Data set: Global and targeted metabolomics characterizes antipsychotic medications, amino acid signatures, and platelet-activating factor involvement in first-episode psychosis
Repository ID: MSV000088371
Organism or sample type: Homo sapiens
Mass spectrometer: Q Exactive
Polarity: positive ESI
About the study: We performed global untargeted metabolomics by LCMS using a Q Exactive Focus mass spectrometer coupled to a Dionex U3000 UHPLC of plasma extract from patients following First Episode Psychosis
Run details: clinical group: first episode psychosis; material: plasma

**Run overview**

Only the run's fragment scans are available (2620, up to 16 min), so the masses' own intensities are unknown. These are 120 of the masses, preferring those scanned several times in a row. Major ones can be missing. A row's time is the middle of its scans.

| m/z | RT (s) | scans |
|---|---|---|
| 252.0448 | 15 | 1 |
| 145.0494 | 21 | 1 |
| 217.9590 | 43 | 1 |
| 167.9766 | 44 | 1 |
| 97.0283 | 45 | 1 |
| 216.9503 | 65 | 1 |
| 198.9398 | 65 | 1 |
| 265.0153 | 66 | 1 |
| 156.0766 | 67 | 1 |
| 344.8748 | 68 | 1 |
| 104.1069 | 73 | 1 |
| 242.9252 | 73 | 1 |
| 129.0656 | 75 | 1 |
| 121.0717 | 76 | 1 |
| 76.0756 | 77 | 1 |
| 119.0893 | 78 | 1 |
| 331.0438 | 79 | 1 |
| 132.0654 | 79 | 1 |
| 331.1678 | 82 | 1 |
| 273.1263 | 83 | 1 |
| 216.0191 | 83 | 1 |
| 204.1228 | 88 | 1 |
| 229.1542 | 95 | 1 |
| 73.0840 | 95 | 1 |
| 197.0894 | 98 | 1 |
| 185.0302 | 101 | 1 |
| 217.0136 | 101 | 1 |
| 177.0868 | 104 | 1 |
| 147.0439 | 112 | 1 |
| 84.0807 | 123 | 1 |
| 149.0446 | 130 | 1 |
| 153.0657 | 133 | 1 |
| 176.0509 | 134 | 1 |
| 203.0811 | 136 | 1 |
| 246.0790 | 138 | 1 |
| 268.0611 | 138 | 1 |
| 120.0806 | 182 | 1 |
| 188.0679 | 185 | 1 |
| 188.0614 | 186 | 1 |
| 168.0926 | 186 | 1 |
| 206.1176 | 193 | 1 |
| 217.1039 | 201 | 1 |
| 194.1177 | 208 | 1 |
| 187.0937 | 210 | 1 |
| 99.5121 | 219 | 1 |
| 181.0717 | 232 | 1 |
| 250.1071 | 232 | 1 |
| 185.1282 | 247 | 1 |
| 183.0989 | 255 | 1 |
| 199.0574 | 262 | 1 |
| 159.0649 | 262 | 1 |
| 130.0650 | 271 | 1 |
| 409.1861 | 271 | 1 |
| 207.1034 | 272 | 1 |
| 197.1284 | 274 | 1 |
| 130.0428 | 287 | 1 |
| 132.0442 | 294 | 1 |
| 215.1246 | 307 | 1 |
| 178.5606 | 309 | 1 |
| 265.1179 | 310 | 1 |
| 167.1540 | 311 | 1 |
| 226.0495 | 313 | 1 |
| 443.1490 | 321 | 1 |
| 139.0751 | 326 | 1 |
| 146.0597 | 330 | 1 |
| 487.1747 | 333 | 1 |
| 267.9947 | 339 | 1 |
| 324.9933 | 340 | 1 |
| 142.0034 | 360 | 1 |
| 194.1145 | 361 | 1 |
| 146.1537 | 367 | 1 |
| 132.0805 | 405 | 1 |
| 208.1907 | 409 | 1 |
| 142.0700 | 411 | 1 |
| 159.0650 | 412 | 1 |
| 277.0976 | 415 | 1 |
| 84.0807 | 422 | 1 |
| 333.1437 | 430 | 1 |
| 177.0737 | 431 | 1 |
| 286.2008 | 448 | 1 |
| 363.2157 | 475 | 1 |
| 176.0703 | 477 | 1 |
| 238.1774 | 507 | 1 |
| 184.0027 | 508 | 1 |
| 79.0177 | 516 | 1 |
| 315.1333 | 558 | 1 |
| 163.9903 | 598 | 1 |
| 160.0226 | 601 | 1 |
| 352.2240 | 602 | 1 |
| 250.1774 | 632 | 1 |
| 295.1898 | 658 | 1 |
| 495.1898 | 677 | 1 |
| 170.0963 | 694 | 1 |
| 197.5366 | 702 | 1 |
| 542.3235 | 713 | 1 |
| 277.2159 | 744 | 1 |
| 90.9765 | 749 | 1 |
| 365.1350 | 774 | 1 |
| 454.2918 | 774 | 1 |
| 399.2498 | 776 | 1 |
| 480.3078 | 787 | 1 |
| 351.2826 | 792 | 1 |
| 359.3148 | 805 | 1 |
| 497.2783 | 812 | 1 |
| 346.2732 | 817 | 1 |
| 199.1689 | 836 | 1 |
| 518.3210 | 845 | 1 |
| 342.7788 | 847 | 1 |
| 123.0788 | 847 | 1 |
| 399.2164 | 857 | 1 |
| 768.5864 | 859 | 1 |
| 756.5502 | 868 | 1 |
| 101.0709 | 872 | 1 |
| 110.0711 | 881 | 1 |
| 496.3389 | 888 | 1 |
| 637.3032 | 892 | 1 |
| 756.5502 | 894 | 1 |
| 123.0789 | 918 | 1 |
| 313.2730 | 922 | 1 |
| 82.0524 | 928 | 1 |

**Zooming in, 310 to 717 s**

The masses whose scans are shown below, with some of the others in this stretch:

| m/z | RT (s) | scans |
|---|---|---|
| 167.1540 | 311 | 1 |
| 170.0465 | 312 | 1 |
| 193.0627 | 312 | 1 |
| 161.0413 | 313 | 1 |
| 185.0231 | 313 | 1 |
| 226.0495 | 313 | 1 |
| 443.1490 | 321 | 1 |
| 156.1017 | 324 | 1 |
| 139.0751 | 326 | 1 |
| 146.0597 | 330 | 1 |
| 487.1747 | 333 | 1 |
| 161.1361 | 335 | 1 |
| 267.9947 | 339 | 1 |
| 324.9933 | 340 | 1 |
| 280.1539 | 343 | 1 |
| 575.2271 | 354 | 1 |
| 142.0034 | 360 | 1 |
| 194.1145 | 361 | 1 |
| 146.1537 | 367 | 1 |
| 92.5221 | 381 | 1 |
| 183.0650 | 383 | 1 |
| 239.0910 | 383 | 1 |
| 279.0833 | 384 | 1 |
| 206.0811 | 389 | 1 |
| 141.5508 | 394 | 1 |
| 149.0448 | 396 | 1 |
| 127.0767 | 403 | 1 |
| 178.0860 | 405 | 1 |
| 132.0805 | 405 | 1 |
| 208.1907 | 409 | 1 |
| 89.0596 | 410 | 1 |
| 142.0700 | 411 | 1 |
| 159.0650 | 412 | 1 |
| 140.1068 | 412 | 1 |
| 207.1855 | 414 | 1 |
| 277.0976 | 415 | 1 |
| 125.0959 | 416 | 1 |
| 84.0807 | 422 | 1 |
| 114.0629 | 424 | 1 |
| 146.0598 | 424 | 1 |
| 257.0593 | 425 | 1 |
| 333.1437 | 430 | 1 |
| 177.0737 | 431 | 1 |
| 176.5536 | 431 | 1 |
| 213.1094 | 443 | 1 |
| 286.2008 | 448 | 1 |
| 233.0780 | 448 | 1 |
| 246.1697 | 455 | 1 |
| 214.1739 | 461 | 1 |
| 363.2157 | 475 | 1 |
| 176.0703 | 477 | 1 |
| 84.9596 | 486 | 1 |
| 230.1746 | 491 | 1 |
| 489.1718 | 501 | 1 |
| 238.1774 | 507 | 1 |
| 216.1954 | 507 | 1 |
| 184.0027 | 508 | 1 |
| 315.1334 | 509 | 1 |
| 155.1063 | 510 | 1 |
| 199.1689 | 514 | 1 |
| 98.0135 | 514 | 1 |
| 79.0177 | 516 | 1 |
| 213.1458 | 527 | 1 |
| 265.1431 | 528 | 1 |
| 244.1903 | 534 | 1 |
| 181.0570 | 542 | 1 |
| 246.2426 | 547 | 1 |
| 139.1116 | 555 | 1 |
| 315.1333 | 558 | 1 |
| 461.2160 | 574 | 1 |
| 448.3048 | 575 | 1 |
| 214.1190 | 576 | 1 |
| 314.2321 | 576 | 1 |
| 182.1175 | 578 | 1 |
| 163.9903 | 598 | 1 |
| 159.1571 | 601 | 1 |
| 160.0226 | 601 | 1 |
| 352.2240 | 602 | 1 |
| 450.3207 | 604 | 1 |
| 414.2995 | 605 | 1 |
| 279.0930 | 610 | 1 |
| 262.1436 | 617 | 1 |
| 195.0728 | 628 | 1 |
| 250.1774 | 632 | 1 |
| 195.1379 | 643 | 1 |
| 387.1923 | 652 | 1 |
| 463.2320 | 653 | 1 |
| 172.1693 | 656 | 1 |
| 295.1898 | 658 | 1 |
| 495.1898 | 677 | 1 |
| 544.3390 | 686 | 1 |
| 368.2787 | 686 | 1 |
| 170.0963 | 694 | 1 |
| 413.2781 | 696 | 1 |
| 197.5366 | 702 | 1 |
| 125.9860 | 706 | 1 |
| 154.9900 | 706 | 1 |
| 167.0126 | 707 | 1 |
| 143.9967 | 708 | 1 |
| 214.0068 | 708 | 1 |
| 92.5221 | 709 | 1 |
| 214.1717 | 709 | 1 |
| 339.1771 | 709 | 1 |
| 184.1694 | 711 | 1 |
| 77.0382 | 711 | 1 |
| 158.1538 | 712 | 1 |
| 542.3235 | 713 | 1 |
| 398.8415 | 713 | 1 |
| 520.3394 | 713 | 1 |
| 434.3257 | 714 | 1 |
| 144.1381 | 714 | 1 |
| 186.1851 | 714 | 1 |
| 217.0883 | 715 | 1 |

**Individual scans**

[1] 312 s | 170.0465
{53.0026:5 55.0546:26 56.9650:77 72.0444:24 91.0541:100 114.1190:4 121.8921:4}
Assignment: Small ions: 91.0541 C7H7+, 72.0444 C3H6NO+, 55.0546 C4H7+. No confident formula. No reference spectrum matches.

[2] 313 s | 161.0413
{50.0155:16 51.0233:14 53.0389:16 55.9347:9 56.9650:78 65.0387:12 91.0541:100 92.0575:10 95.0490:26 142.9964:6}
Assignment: Small ions: 51.0233 C4H3+. No confident formula. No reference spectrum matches.

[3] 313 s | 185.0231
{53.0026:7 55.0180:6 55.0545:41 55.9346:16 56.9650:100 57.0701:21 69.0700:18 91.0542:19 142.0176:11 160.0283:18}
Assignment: Mass differences fit HNCO to 142.0176. Small ions: 55.0180 C3H3O+. No confident formula. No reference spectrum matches.

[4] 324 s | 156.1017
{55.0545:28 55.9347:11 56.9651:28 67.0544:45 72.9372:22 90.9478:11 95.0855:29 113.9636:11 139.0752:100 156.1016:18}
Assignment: Composition C8H14NO2+; not identified further. Estimated probability 0.99.
Assigned peaks: 156.1016: precursor | 139.0752: C8H11O2+ | 95.0855: C7H11+ | 67.0544: C5H7+ | 55.0545: C4H7+

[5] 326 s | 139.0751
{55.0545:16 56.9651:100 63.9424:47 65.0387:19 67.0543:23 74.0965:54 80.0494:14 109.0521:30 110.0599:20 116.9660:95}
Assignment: Composition C8H11O2+; not identified further. This ion alone may not settle the call. Some main peaks are unassigned, so the spectrum may be mixed.

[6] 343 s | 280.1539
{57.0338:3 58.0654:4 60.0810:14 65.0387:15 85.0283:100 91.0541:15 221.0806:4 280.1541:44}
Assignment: Level 2: Phenylacetyl-carnitine | C15H22NO4 | [M]+ | C[N+](C)(C)CC(CC(=O)O)OC(=O)Cc1ccccc1.
Assigned peaks: 280.1541: precursor | 221.0806: C12H13O4+ | 91.0541: C7H7+ benzyl/tropylium | 85.0283: C4H5O2+ acylcarnitine marker | 60.0810: C3H10N+ protonated trimethylamine

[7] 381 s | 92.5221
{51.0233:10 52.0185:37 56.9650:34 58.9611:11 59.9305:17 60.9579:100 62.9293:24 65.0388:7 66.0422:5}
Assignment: No confident formula. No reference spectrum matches.

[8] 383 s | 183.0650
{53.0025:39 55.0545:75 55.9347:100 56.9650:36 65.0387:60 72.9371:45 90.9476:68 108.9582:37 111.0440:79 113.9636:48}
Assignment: Ion C9H11O4+, likely [M+H]+ of C9H10O4; structure open. Some main peaks are unassigned, so the spectrum may be mixed.

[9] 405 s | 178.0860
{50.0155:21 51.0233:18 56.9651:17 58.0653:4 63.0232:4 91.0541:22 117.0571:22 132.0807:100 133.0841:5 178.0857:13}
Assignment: Ion C10H12NO2+, likely [M+H]+ of C10H11NO2; structure open. Estimated probability 0.96.
Assigned peaks: 178.0857: precursor | 132.0807: C9H10N+ | 117.0571: C8H7N+• | 91.0541: C7H7+ | 63.0232: C5H3+ | 58.0653: C3H8N+ | 51.0233: C4H3+ | 50.0155: C4H2+•

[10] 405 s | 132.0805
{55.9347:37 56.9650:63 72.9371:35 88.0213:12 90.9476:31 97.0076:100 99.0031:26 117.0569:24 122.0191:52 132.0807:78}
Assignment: Tentative composition C9H10N+. Some main peaks are unassigned, so the spectrum may be mixed.

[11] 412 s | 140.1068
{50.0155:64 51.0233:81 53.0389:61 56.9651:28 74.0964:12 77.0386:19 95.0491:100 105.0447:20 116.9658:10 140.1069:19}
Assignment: Composition C8H14NO+; not identified further. Estimated probability 0.95.
Assigned peaks: 140.1069: precursor | 95.0491: C6H7O+ | 77.0386: C6H5+ | 74.0964: C4H12N+ | 53.0389: C4H5+ | 51.0233: C4H3+ | 50.0155: C4H2+•

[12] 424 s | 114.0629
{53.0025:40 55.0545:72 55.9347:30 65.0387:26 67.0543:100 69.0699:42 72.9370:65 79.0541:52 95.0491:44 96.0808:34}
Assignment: Tentative composition C6H9O2+. The selected precursor is its M+1 isotope peak. Estimated probability 0.90.

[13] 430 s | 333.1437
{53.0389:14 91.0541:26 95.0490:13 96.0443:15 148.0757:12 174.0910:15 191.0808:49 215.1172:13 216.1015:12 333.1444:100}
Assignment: Composition C17H21N2O5+; not identified further. Estimated probability 0.94.
Assigned peaks: 333.1444: precursor | 216.1015: C13H14NO2+ | 215.1172: C13H15N2O+ | 191.0808: C10H11N2O2+ | 174.0910: C11H12NO+ | 148.0757: C9H10NO+ | 96.0443: C5H6NO+ | 95.0490: C6H7O+ | 91.0541: C7H7+ | 53.0389: C4H5+
Chance of each structure for C17H20N2O5 [M+H]+: Cc1ccc2c(c1)N1C(=O)OCC1CCN(C(=O)CCC(=O)O)C2: 0.15 | none of these: 0.85

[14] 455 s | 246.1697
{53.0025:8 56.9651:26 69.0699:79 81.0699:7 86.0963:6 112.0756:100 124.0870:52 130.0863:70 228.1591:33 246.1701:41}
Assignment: Composition C12H24NO4+; not identified further. Estimated probability 1.00. Likely class: Piperidines.
Assigned peaks: 246.1701: precursor | 228.1591: C12H22NO3+ | 130.0863: C6H12NO2+ | 112.0756: C6H10NO+ | 86.0963: C5H12N+ | 81.0699: C6H9+ | 69.0699: C5H9+ | 53.0025: C3HO+

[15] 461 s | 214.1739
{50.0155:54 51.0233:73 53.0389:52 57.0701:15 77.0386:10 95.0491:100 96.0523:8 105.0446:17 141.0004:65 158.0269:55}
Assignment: No confident formula. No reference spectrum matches.

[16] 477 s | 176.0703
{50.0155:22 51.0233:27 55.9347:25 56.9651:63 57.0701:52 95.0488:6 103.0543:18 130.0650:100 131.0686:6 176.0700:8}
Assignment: Ion C10H10NO2+, likely [M+H]+ of C10H9NO2; structure open. Estimated probability 0.98.
Assigned peaks: 176.0700: precursor | 130.0650: C9H8N+ | 103.0543: C8H7+ | 95.0488: C6H7O+ | 51.0233: C4H3+ | 50.0155: C4H2+•
Chance of each structure for C10H9NO2 [M+H]+: Indole-3-acetic acid, O=C(O)Cc1c[nH]c2ccccc12: 0.39 | none of these: 0.61

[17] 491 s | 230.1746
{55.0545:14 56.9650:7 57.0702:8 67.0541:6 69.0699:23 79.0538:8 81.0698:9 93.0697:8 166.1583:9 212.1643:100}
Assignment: Ion C12H24NO3+, likely [M+H]+ of C12H23NO3; structure open. Estimated probability 0.94.
Assigned peaks: 212.1643: C12H22NO2+ | 166.1583: C11H20N+ | 93.0697: C7H9+ | 81.0698: C6H9+ | 79.0538: C6H7+ | 69.0699: C5H9+ | 67.0541: C5H7+ | 57.0702: C4H9+ | 55.0545: C4H7+

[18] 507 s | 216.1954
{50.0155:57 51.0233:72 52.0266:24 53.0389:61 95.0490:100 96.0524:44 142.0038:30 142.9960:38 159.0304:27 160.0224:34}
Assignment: Composition C12H26NO2+; not identified further. This ion alone may not settle the call. Estimated probability 0.96.
Assigned peaks: 95.0490: C6H7O+ | 53.0389: C4H5+ | 51.0233: C4H3+ | 50.0155: C4H2+•

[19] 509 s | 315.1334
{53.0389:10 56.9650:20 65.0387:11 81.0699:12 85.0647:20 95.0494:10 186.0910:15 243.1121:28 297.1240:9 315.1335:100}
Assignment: Composition C17H19N2O4+; not identified further. Estimated probability 0.98.
Assigned peaks: 315.1335: precursor | 297.1240: C17H17N2O3+ | 243.1121: C14H15N2O2+ | 186.0910: C12H12NO+ | 95.0494: C6H7O+ | 85.0647: C5H9O+ | 81.0699: C6H9+ | 65.0387: C5H5+ | 53.0389: C4H5+

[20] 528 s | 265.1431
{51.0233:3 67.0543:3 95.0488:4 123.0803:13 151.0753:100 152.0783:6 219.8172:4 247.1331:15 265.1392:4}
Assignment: Composition C15H21O4+; not identified further. Estimated probability 1.00. Likely class: Benzopyrans.
Assigned peaks: 247.1331: C15H19O3+ | 151.0753: C9H11O2+ | 123.0803: C8H11O+

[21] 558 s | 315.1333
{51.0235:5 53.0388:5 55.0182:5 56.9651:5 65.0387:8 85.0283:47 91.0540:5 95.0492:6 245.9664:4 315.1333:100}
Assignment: Composition C17H19N2O4+; not identified further. Estimated probability 0.98.
Assigned peaks: 315.1333: precursor | 95.0492: C6H7O+ | 91.0540: C7H7+ | 85.0283: C4H5O2+ | 65.0387: C5H5+ | 55.0182: C3H3O+ | 53.0388: C4H5+ | 51.0235: C4H3+

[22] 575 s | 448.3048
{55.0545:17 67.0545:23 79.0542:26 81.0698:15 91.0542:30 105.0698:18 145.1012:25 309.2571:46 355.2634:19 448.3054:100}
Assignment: Composition C26H42NO5+; not identified further. Estimated probability 0.99.
Assigned peaks: 448.3054: precursor | 355.2634: C24H35O2+ | 309.2571: C23H33+ | 145.1012: C11H13+ | 105.0698: C8H9+ | 91.0542: C7H7+ | 81.0698: C6H9+ | 79.0542: C6H7+ | 67.0545: C5H7+ | 55.0545: C4H7+

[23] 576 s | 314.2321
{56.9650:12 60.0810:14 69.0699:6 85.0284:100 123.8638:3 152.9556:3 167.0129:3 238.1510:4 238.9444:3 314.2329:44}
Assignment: Composition C17H32NO4+; not identified further. Estimated probability 1.00. Likely class: Fatty Acyls.
Assigned peaks: 314.2329: precursor | 85.0284: C4H5O2+ | 69.0699: C5H9+ | 60.0810: C3H10N+

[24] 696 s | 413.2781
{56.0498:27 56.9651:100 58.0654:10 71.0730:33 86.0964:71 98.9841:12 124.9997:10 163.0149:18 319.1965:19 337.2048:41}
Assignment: Small ions: 86.0964 C5H12N+, 58.0654 C3H8N+, 56.0498 C3H6N+. No confident formula. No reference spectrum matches.

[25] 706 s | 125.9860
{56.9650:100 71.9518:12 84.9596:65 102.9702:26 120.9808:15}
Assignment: Likely inorganic or metal-containing ion. Estimated probability 0.80.

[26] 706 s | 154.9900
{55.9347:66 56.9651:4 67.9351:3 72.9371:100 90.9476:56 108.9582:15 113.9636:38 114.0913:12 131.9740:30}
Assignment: Likely inorganic or metal-containing ion. Estimated probability 0.80.

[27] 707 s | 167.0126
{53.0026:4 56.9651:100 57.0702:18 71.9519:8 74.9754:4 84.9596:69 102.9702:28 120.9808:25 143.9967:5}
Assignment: Likely inorganic or metal-containing ion. Estimated probability 0.80.

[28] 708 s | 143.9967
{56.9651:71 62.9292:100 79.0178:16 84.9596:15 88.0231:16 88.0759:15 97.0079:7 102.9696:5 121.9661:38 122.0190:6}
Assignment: Likely inorganic or metal-containing ion. Estimated probability 0.80.

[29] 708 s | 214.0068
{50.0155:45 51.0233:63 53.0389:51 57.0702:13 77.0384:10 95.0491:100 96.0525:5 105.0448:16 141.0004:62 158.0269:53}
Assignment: No confident formula. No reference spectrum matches.

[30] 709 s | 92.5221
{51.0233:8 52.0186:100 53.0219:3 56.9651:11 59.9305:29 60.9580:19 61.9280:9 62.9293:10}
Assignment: No confident formula. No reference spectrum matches.

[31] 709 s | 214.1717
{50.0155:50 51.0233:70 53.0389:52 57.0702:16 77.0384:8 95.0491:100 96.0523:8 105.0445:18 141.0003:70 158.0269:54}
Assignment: No confident formula. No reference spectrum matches.

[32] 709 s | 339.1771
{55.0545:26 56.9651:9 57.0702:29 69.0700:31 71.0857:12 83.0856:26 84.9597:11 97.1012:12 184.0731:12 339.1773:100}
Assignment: Small ions: 97.1012 C7H13+, 83.0856 C6H11+, 71.0857 C5H11+, 69.0700 C5H9+, 57.0702 C4H9+, 55.0545 C4H7+. Formula candidates: C16H26F3O4+, score 0.19; C16H28NaO6+, score 0.12. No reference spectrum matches.

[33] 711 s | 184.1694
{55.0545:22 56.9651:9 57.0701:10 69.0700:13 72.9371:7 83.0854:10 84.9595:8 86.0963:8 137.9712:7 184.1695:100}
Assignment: Ion C11H22NO+, likely [M+H]+ of C11H21NO; structure open. Estimated probability 0.77.
Assigned peaks: 184.1695: precursor | 86.0963: C5H12N+ | 83.0854: C6H11+ | 69.0700: C5H9+ | 57.0701: C4H9+ | 55.0545: C4H7+

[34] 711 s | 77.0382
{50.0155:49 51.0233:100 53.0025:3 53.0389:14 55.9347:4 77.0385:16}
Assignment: Tentative composition C6H5+. Estimated probability 0.67.
Assigned peaks: 77.0385: precursor | 51.0233: C4H3+ | 50.0155: C4H2+•
Chance of each structure for C6H6O [M+H-H2O]+: Phenol, Oc1ccccc1: 0.40 | none of these: 0.60

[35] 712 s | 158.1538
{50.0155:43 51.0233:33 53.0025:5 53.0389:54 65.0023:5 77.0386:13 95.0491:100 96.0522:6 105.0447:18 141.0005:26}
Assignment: No confident formula. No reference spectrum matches.

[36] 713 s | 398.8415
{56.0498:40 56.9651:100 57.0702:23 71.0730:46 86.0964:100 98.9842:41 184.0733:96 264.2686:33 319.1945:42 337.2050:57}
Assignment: Small ions: 86.0964 C5H12N+, 57.0702 C4H9+, 56.0498 C3H6N+. No confident formula. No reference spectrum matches.

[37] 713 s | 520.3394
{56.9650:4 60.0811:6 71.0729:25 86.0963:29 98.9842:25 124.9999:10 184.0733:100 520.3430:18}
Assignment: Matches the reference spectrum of LPC 18:2: C26H50NO7P, ion [M+H]+. Belongs to lysophosphatidylcholine.
Assigned peaks: 520.3430: precursor | 184.0733: C5H15NO4P+ | 124.9999: C2H6O4P+ | 98.9842: H4O4P+ | 86.0963: C5H12N+

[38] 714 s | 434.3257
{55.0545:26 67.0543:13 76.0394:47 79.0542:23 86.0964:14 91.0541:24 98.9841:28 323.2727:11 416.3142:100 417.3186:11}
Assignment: Composition C26H44NO4+; not identified further. Estimated probability 1.00. Likely class: Steroids and steroid derivatives.
Assigned peaks: 416.3142: C26H42NO3+ | 323.2727: C24H35+ | 91.0541: C7H7+ | 86.0964: C5H12N+ | 79.0542: C6H7+ | 76.0394: C2H6NO2+ | 67.0543: C5H7+ | 55.0545: C4H7+

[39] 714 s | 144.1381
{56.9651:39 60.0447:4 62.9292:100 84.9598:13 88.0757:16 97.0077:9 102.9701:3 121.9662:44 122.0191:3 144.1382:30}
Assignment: Ion C8H18NO+, likely [M+H]+ of C8H17NO; structure open. Some main peaks are unassigned, so the spectrum may be mixed.

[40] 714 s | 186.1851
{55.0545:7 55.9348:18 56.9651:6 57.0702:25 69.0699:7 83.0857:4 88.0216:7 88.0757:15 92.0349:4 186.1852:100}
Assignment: Ion C11H24NO+, likely [M+H]+ of C11H23NO; structure open. Estimated probability 0.92.
Assigned peaks: 186.1852: precursor | 88.0757: C4H10NO+ | 83.0857: C6H11+ | 69.0699: C5H9+ | 57.0702: C4H9+ | 55.0545: C4H7+
Chance of each structure for C11H23NO [M+H]+: undecanamide, CCCCCCCCCCC(N)=O: 0.27 | none of these: 0.73

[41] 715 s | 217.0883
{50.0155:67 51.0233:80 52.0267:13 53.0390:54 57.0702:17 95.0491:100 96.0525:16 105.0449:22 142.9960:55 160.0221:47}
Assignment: Small ions: 95.0491 C6H7O+, 57.0702 C4H9+, 53.0390 C4H5+, 51.0233 C4H3+. Formula candidates: C10H17O3S+, score 0.11. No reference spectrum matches.

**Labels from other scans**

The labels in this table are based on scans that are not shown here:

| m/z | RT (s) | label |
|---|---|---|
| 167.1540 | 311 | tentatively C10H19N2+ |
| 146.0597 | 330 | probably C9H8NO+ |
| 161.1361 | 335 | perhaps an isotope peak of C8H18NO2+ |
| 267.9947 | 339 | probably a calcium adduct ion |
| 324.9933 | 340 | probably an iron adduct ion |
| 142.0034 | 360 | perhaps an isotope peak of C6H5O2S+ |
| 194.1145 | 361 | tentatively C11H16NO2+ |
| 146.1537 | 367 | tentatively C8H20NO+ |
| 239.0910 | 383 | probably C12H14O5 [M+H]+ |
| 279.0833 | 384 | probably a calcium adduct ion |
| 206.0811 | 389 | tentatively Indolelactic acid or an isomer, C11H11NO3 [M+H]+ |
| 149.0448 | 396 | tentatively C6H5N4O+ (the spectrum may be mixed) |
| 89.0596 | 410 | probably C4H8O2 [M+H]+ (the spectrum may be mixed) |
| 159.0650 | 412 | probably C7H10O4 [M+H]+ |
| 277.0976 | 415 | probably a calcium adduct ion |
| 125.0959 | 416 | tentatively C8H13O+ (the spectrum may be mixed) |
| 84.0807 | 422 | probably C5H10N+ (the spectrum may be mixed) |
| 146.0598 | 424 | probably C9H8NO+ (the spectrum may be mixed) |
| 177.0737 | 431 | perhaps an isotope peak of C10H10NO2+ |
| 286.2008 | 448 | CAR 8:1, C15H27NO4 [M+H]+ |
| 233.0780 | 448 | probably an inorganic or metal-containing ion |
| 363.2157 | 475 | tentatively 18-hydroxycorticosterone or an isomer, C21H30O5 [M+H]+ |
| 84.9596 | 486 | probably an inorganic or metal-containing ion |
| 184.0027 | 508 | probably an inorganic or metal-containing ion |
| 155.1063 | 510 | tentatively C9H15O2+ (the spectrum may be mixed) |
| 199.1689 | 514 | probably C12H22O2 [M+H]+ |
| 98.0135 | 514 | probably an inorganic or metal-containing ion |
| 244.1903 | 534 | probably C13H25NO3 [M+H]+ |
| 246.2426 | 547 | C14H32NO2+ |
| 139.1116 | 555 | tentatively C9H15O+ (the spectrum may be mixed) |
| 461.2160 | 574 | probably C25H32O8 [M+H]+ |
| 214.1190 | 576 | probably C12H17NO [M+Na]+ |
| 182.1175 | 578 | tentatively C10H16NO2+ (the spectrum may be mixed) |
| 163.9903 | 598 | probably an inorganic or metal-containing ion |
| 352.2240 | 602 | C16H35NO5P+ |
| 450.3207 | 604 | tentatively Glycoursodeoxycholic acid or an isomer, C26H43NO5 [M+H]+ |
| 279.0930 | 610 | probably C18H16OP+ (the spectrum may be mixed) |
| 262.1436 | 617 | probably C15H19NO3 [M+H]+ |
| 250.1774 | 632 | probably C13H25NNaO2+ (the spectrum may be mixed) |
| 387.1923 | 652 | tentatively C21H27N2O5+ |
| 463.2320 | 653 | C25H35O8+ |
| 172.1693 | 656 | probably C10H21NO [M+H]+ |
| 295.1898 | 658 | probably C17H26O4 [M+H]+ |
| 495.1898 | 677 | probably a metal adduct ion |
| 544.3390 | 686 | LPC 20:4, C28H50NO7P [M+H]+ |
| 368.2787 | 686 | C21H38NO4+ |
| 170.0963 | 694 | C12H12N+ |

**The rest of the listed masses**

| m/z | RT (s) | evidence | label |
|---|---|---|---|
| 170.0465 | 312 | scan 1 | not assigned |
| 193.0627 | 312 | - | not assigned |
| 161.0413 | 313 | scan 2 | not assigned |
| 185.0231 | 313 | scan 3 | not assigned |
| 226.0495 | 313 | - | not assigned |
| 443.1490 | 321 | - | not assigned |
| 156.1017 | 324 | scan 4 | C8H14NO2+ |
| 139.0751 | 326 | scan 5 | probably C8H11O2+ (the spectrum may be mixed) |
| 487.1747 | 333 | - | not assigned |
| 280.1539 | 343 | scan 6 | putatively Phenylacetyl-carnitine, C15H22NO4 [M]+ |
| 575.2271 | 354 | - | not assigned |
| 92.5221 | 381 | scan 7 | not assigned |
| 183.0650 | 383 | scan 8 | probably C9H10O4 [M+H]+ (the spectrum may be mixed) |
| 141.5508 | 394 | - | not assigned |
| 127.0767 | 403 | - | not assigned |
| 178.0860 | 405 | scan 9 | probably C10H11NO2 [M+H]+ |
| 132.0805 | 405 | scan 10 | tentatively C9H10N+ (the spectrum may be mixed) |
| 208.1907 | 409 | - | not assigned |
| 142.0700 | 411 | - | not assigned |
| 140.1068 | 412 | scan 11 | C8H14NO+ |
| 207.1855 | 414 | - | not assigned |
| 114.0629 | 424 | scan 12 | perhaps an isotope peak of C6H9O2+ |
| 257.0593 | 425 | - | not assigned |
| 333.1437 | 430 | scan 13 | C17H21N2O5+ |
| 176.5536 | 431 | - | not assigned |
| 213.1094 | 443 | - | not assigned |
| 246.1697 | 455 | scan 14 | C12H24NO4+ |
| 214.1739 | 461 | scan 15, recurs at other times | not assigned (perhaps background, or a peak's tail) |
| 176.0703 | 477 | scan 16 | probably C10H9NO2 [M+H]+ |
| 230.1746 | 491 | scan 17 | probably C12H23NO3 [M+H]+ |
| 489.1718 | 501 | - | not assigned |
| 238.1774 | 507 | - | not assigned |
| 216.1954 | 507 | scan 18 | probably C12H26NO2+ |
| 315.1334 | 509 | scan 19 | C17H19N2O4+ |
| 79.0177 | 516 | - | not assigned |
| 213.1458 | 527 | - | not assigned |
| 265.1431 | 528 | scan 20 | C15H21O4+ |
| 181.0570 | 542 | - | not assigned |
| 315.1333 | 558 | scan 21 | C17H19N2O4+ |
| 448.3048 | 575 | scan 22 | C26H42NO5+ |
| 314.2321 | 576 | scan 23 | C17H32NO4+ |
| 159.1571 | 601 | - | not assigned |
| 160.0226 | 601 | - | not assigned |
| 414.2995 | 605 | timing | probably [M+H-2H2O]+ of the molecule that gives 450.3207 (tentatively Glycoursodeoxycholic acid or an isomer) |
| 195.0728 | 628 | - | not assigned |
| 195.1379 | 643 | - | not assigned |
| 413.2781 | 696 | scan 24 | not assigned |
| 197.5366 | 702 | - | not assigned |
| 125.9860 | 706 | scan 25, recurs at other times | probably an inorganic or metal-containing ion (perhaps background, or a peak's tail) |
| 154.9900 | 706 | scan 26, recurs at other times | probably an inorganic or metal-containing ion (perhaps background, or a peak's tail) |
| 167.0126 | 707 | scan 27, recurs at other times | probably an inorganic or metal-containing ion (perhaps background, or a peak's tail) |
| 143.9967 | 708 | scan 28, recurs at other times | probably an inorganic or metal-containing ion (perhaps background, or a peak's tail) |
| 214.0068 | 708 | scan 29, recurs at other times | not assigned (perhaps background, or a peak's tail) |
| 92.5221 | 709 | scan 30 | not assigned |
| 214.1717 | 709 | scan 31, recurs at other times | not assigned (perhaps background, or a peak's tail) |
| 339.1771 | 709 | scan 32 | not assigned |
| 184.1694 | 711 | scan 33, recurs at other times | probably C11H21NO [M+H]+ (perhaps background, or a peak's tail) |
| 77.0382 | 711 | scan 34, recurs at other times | tentatively C6H5+ (perhaps background, or a peak's tail) |
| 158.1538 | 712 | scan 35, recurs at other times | not assigned (perhaps background, or a peak's tail) |
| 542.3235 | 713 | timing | probably [M+Na]+ of the molecule that gives 520.3394 (putatively LPC 18:2) |
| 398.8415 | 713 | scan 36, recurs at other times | not assigned (perhaps background, or a peak's tail) |
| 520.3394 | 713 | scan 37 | putatively LPC 18:2, C26H50NO7P [M+H]+ |
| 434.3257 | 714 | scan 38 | C26H44NO4+ |
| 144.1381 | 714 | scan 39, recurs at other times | probably C8H17NO [M+H]+ (the spectrum may be mixed) (perhaps background, or a peak's tail) |
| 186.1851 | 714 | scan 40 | probably C11H23NO [M+H]+ |
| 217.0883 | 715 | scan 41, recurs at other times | not assigned (perhaps background, or a peak's tail) |

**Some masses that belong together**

- At 604 s, 2 masses probably come from one molecule, tentatively Glycoursodeoxycholic acid or an isomer (C26H43NO5): 450.3207 [M+H]+ and 414.2995 [M+H-2H2O]+.
- At 713 s, 2 masses probably come from one molecule, putatively LPC 18:2 (C26H50NO7P): 520.3394 [M+H]+ and 542.3235 [M+Na]+.